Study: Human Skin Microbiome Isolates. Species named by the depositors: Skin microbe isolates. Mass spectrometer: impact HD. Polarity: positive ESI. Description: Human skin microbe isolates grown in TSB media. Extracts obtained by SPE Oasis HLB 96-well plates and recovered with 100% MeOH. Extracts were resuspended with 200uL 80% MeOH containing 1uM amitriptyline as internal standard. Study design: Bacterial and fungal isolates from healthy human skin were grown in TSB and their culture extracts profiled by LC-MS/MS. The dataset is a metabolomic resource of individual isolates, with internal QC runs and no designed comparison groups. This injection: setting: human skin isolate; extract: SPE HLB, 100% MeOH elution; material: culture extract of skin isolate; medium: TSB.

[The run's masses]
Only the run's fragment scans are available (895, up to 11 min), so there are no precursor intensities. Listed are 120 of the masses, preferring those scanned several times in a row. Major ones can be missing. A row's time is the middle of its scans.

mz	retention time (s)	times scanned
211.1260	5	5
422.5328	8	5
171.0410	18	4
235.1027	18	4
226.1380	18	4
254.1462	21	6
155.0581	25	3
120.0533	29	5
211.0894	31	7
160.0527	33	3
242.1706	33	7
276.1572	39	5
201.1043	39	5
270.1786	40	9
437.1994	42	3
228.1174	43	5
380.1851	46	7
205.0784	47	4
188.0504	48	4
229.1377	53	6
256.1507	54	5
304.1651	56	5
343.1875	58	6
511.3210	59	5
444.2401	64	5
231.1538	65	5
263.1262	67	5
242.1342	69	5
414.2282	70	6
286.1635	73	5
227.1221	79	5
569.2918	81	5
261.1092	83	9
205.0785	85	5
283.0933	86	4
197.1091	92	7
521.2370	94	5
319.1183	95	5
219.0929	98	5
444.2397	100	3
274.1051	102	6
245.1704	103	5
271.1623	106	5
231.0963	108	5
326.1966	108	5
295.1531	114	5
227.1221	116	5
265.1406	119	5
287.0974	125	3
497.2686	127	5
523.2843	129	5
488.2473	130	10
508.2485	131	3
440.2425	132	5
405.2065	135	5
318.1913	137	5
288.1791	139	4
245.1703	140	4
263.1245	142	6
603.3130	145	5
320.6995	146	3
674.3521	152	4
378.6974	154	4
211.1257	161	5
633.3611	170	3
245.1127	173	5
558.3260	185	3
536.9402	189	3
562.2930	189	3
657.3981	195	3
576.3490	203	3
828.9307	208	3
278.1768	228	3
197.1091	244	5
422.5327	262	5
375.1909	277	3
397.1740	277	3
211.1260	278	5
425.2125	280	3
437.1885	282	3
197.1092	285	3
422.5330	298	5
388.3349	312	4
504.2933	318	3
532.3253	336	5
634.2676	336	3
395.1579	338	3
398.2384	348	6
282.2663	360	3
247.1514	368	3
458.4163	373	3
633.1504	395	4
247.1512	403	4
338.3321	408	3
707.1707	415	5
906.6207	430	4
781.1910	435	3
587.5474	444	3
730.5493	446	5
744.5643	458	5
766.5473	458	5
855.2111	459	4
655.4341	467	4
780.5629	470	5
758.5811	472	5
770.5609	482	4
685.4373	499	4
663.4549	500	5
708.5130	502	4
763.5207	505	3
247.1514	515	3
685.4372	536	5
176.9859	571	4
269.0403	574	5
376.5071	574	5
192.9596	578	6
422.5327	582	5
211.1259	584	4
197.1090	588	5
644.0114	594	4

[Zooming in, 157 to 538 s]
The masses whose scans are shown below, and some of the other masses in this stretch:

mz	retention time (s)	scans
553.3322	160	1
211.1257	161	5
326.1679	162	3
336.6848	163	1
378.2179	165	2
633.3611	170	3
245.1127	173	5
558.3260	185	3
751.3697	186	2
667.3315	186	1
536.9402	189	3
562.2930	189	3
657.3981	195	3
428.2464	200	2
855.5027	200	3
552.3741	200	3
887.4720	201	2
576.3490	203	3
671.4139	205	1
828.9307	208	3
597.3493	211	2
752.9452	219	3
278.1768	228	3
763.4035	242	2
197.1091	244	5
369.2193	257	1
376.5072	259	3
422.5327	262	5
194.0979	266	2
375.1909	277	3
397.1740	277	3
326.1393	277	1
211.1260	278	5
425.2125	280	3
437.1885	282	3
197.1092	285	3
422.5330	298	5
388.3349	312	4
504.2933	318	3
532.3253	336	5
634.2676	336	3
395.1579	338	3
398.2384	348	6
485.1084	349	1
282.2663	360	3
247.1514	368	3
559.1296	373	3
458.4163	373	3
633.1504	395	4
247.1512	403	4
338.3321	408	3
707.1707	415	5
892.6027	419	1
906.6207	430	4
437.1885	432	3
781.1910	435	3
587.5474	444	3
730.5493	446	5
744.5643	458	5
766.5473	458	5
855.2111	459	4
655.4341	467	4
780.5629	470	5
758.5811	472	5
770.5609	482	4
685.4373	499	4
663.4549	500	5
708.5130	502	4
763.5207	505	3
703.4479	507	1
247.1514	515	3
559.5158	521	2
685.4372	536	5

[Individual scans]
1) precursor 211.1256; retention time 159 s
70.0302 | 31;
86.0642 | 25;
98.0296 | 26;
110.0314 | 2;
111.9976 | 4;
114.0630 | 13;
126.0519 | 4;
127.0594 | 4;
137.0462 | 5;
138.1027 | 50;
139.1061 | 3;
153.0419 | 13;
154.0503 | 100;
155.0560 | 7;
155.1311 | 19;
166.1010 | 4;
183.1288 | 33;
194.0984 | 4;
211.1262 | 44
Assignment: Formula: undetermined. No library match.

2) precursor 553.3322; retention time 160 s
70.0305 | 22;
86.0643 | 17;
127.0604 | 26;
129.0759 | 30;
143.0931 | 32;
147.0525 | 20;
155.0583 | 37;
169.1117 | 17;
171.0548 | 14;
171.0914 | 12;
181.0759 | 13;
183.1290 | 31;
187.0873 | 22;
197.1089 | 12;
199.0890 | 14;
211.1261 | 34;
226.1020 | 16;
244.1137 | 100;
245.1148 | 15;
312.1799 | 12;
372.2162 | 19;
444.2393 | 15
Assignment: Low-mass fragments fit 171.0914 C11H11N2+, 143.0931 C5H11N4O+. Formula: undetermined. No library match.

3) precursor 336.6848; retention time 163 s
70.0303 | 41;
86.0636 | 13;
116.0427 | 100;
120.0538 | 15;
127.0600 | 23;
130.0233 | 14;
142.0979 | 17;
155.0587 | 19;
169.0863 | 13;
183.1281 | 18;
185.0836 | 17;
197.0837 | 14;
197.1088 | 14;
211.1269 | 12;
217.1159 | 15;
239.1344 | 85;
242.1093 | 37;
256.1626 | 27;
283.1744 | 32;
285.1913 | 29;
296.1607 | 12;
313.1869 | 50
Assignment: Formula: undetermined. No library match.

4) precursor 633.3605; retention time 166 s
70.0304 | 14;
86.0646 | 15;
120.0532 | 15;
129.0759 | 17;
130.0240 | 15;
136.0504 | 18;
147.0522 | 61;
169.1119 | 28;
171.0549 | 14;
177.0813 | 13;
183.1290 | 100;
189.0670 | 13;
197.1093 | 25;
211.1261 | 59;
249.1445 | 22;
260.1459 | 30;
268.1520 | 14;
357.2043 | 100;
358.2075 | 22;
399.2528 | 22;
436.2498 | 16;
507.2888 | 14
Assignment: Formula: undetermined. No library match.

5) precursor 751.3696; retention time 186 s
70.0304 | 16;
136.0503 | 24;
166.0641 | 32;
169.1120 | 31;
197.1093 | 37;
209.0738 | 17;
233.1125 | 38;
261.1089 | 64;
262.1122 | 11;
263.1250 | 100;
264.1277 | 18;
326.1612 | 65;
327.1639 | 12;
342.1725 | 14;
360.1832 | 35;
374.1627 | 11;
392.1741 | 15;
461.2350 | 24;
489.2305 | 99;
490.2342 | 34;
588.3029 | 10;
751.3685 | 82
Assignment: Tentative composition C38H51N6O10+. The call may need more than this one scan. Confidence 0.52.
Fragment ions:
m/z 136.0503 C6H6N3O+
m/z 233.1125 C9H17N2O5+
m/z 263.1250 C11H15N6O2+
m/z 326.1612 C17H20N5O2+
m/z 360.1832 C23H24N2O2+•
m/z 374.1627 C23H22N2O3+•
m/z 461.2350 C18H33N6O8+
m/z 489.2305 C19H33N6O9+
m/z 588.3029 C29H42N5O8+ (loss of C9H9NO2)
m/z 751.3685 precursor
Chance of each structure for C38H50N6O10 [M+H]+:
CC(C)C(NC(=O)C1CCCN1C(=O)C(N)Cc1ccc(O)cc1)C(=O)NC(CCC(=O)O)C(=O)N1CCCC1C(=O)NC(Cc1ccccc1)C(=O)O: 35%
none of these: 65%

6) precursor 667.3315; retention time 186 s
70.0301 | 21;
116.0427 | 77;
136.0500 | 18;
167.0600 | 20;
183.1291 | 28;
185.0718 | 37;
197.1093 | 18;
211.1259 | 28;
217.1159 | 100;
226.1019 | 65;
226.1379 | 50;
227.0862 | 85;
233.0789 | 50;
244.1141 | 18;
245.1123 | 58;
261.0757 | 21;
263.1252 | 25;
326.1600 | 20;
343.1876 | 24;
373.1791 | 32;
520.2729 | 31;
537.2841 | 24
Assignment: Low-mass fragments fit 136.0500 C6H6N3O+. Formula: undetermined. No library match.

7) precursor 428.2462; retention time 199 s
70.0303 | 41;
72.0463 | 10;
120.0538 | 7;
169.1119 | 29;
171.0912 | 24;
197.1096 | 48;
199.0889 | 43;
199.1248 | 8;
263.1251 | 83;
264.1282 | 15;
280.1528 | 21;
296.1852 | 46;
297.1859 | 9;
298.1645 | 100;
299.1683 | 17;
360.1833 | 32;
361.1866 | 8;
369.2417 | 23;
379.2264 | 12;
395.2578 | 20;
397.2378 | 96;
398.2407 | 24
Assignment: Mass differences fit C5H8 to 360.1833. Low-mass fragments fit 171.0912 C11H11N2+. Formula: undetermined. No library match.

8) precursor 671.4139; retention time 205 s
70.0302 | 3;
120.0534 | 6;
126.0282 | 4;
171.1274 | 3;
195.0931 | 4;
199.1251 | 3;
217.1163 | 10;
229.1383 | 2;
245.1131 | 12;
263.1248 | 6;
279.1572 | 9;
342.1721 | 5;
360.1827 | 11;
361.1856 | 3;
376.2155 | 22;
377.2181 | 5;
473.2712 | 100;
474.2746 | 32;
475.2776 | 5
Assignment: Tentative composition C35H55N6O7+. The call may need more than this one scan. Confidence 0.57.
Fragment ions:
m/z 245.1131 C10H17N2O5+
m/z 279.1572 C12H19N6O2+
m/z 342.1721 C21H20N5+
m/z 360.1827 C21H22N5O+
m/z 376.2155 C24H28N2O2+•
m/z 473.2712 C20H37N6O7+ (loss of C15H18)

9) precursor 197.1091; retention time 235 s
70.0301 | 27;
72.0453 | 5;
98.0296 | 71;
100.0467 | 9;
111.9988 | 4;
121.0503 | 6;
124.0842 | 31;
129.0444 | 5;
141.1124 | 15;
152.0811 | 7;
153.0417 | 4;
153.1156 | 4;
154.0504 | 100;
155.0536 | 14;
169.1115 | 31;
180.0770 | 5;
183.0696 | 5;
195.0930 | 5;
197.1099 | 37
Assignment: Formula: undetermined. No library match.

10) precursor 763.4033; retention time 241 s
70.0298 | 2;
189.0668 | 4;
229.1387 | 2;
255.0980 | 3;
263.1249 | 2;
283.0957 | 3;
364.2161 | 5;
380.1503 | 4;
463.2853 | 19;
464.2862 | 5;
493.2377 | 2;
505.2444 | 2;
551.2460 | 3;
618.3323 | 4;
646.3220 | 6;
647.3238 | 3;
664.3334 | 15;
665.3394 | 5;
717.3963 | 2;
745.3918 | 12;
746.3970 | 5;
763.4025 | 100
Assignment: Mass differences fit H2O to 745.3918, CH2O2 to 717.3963. Formula: undetermined. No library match.

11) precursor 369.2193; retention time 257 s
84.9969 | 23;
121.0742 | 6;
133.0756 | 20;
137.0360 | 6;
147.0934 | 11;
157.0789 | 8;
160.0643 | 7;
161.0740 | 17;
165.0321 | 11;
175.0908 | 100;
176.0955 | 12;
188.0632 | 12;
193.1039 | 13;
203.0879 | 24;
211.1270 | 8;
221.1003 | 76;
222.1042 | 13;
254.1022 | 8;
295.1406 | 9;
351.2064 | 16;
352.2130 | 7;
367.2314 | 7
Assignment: Low-mass fragments fit 133.0756 C8H9N2+. Formula: undetermined. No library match.

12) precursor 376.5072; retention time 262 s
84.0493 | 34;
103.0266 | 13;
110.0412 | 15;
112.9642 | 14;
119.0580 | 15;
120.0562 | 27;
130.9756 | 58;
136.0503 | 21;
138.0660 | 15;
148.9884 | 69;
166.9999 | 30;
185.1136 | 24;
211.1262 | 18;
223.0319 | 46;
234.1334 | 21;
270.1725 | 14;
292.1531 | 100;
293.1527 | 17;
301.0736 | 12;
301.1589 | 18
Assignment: Reads as inorganic or metal-containing ion. This scan alone may not settle the call. Confidence 0.78.

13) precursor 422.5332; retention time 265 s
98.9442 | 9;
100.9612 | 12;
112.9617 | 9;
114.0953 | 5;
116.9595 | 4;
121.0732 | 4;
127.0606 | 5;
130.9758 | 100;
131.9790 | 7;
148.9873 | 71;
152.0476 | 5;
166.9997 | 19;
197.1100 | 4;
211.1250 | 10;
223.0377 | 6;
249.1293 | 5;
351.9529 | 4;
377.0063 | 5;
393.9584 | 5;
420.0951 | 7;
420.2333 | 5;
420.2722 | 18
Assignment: Reads as inorganic or metal-containing ion. Confidence 0.80.

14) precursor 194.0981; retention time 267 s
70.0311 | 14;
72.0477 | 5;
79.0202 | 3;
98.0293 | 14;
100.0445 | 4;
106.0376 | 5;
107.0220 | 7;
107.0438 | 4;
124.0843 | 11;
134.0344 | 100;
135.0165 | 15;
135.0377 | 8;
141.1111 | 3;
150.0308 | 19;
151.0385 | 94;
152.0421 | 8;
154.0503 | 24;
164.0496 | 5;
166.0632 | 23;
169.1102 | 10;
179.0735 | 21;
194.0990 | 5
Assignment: Formula: undetermined. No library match.

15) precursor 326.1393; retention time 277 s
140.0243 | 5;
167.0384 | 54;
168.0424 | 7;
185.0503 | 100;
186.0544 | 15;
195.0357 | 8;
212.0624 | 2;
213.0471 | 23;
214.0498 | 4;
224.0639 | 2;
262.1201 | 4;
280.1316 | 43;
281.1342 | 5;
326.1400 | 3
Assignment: Tentative composition C19H20NO4+. Much of the strong signal is not assigned to this ion.

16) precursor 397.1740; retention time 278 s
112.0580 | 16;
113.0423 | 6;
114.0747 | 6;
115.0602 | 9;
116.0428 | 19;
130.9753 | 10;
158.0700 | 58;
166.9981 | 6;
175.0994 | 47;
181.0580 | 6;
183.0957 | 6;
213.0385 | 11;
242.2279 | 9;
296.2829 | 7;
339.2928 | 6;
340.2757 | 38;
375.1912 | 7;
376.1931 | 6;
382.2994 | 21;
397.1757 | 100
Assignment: Tentative composition C20H26N2NaO5+. This scan alone may not settle the call.

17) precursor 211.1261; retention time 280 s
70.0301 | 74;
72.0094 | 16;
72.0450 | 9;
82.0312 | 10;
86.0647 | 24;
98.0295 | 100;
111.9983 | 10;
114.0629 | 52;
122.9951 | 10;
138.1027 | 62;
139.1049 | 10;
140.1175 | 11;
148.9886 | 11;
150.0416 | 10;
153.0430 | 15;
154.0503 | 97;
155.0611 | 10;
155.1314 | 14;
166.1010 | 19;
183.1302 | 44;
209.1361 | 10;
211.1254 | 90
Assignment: Mass differences fit CO to 183.1302. Formula: undetermined. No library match.

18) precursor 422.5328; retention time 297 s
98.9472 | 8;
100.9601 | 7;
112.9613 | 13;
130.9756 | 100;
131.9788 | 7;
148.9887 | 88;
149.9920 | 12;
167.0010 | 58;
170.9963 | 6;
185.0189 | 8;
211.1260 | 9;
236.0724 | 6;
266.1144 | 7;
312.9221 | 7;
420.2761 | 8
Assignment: Reads as inorganic or metal-containing ion. Confidence 0.80.

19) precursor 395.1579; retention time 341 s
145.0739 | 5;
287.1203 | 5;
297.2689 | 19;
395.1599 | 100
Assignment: Tentative composition C20H24N2NaO5+. This scan alone may not settle the call.

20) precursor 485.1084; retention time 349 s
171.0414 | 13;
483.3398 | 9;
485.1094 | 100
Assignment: Reads as siloxane background ion. This scan alone may not settle the call. Confidence 0.93.

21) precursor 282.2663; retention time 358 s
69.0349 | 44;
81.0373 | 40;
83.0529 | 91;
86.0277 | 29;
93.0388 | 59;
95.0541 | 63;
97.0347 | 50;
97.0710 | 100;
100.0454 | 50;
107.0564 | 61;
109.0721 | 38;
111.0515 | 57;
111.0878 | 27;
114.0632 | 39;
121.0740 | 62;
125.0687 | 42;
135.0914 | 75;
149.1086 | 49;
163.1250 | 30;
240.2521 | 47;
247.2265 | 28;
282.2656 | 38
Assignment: Formula: undetermined. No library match.

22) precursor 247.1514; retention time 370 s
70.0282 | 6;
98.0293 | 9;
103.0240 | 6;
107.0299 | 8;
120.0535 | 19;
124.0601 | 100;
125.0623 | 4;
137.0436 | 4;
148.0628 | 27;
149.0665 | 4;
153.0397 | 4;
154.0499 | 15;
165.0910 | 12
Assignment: Low-mass fragments fit 70.0282 C3H4NO+. Formula: undetermined. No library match.

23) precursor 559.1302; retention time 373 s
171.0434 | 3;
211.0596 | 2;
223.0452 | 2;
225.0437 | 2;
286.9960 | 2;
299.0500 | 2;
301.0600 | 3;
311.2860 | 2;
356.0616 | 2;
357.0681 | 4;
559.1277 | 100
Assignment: Tentative composition C26H25ClN6NaO3S+. This scan alone may not settle the call. Confidence 0.69.
Fragment ions:
m/z 356.0616 C18H15ClN3OS+
m/z 559.1277 precursor
Chance of each structure for C26H25ClN6O3S [M+Na]+:
N#CCCN(C1CCCC1)S(=O)(=O)c1ccc(Nc2ncc3c(n2)-c2ccc(Cl)cc2NC(=O)C3)cc1: 8%
[C-]#[N+]CCN(C1CCCC1)S(=O)(=O)c1ccc(Nc2ncc3c(n2)-c2ccc(Cl)cc2NC(=O)C3)cc1: 3%
none of these: 89%

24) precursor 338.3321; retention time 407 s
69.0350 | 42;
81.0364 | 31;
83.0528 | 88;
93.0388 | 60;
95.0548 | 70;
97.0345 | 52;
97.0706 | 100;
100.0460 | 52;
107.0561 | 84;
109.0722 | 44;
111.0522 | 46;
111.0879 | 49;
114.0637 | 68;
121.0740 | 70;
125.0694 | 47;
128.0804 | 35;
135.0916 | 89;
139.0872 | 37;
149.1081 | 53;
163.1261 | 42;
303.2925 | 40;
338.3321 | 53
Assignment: Low-mass fragments fit 135.0916 C8H11N2+. Formula: undetermined. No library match.

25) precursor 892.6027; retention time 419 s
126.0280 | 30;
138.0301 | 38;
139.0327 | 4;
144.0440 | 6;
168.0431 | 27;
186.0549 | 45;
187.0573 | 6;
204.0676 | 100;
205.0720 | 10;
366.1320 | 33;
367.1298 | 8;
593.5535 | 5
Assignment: Low-mass fragments fit 144.0440 C9H6NO+, 138.0301 C5H4N3O2+. Formula: undetermined. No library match.

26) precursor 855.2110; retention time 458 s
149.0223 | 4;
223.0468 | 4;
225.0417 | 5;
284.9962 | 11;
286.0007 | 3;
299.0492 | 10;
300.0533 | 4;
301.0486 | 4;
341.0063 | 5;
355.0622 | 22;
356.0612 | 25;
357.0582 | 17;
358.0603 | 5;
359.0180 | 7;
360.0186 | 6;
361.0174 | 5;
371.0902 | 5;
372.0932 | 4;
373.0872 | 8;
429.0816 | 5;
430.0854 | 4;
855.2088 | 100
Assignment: Tentative composition C42H40NaO18+. This scan alone may not settle the call. Confidence 0.77.
Fragment ions:
m/z 149.0223 C8H5O3+
m/z 357.0582 C16H14NaO8+
m/z 361.0174 C14H10NaO10+
m/z 429.0816 C21H17O10+
m/z 855.2088 precursor

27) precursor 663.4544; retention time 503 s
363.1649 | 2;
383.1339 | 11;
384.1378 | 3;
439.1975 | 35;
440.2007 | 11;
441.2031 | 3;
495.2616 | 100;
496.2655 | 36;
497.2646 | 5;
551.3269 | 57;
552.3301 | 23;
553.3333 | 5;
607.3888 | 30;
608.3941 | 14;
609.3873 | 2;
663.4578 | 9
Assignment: Ion formula C42H64O4P+; adduct and structure open. This scan alone may not settle the call.

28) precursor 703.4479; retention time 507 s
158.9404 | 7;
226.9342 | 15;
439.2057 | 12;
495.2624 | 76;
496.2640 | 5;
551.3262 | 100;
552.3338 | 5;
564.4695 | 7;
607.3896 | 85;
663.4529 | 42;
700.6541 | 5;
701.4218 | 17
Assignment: Tentative composition C42H65NaO5P+. Confidence 0.87.
Fragment ions:
m/z 495.2624 C28H41NaO4P+
m/z 551.3262 C32H49NaO4P+ (loss of C10H16O)

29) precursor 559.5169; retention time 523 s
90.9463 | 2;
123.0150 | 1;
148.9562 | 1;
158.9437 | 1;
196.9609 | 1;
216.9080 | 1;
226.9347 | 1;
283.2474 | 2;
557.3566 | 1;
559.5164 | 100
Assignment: Reads as inorganic or metal-containing ion. Confidence 0.65.

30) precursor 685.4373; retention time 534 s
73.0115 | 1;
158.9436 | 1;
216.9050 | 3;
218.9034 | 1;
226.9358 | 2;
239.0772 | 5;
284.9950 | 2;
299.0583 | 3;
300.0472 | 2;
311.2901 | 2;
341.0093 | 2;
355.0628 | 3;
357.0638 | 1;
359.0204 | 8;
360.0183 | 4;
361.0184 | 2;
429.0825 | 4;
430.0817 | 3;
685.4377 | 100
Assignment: Ion formula C42H63NaO4P+; adduct and structure open. Another ion of the same compound would help confirm this.

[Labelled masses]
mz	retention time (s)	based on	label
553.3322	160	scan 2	not assigned
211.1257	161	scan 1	not assigned
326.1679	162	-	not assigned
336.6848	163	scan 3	not assigned
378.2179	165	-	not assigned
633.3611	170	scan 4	not assigned
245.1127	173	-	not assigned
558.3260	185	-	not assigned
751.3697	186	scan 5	tentatively C38H51N6O10+
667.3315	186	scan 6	not assigned
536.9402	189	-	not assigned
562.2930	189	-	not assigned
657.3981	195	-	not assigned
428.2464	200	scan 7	not assigned
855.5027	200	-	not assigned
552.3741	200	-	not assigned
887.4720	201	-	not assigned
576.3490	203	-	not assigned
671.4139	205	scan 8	tentatively C35H55N6O7+
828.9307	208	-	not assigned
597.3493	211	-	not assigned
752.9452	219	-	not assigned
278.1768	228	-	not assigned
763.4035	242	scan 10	not assigned
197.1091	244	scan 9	not assigned
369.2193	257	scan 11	not assigned
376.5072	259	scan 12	probably an inorganic or metal-containing ion
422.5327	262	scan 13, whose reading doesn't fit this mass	not assigned
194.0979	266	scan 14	not assigned
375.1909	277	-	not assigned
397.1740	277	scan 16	tentatively C20H26N2NaO5+
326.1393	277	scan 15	tentatively C19H20NO4+ (the spectrum may be mixed)
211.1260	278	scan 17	not assigned
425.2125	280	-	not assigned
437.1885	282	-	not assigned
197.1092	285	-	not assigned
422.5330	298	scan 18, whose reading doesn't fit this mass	not assigned
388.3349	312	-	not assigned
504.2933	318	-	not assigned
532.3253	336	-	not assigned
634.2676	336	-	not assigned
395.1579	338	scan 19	tentatively C20H24N2NaO5+
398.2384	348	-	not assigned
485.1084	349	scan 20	probably a siloxane background ion
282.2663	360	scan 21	not assigned
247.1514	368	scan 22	not assigned
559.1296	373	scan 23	tentatively C26H25ClN6NaO3S+
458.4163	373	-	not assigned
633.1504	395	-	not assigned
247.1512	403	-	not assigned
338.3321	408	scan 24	not assigned
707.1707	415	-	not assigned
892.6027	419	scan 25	not assigned
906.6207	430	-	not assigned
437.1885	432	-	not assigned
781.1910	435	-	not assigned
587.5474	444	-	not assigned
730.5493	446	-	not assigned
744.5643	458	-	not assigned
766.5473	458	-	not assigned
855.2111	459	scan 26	tentatively C42H40NaO18+
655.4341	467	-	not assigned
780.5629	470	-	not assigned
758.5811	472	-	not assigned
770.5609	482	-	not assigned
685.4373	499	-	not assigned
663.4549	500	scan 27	probably C42H64O4P+
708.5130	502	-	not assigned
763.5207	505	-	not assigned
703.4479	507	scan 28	tentatively C42H65NaO5P+
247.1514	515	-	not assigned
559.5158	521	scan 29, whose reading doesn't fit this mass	not assigned
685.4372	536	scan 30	probably C42H63NaO4P+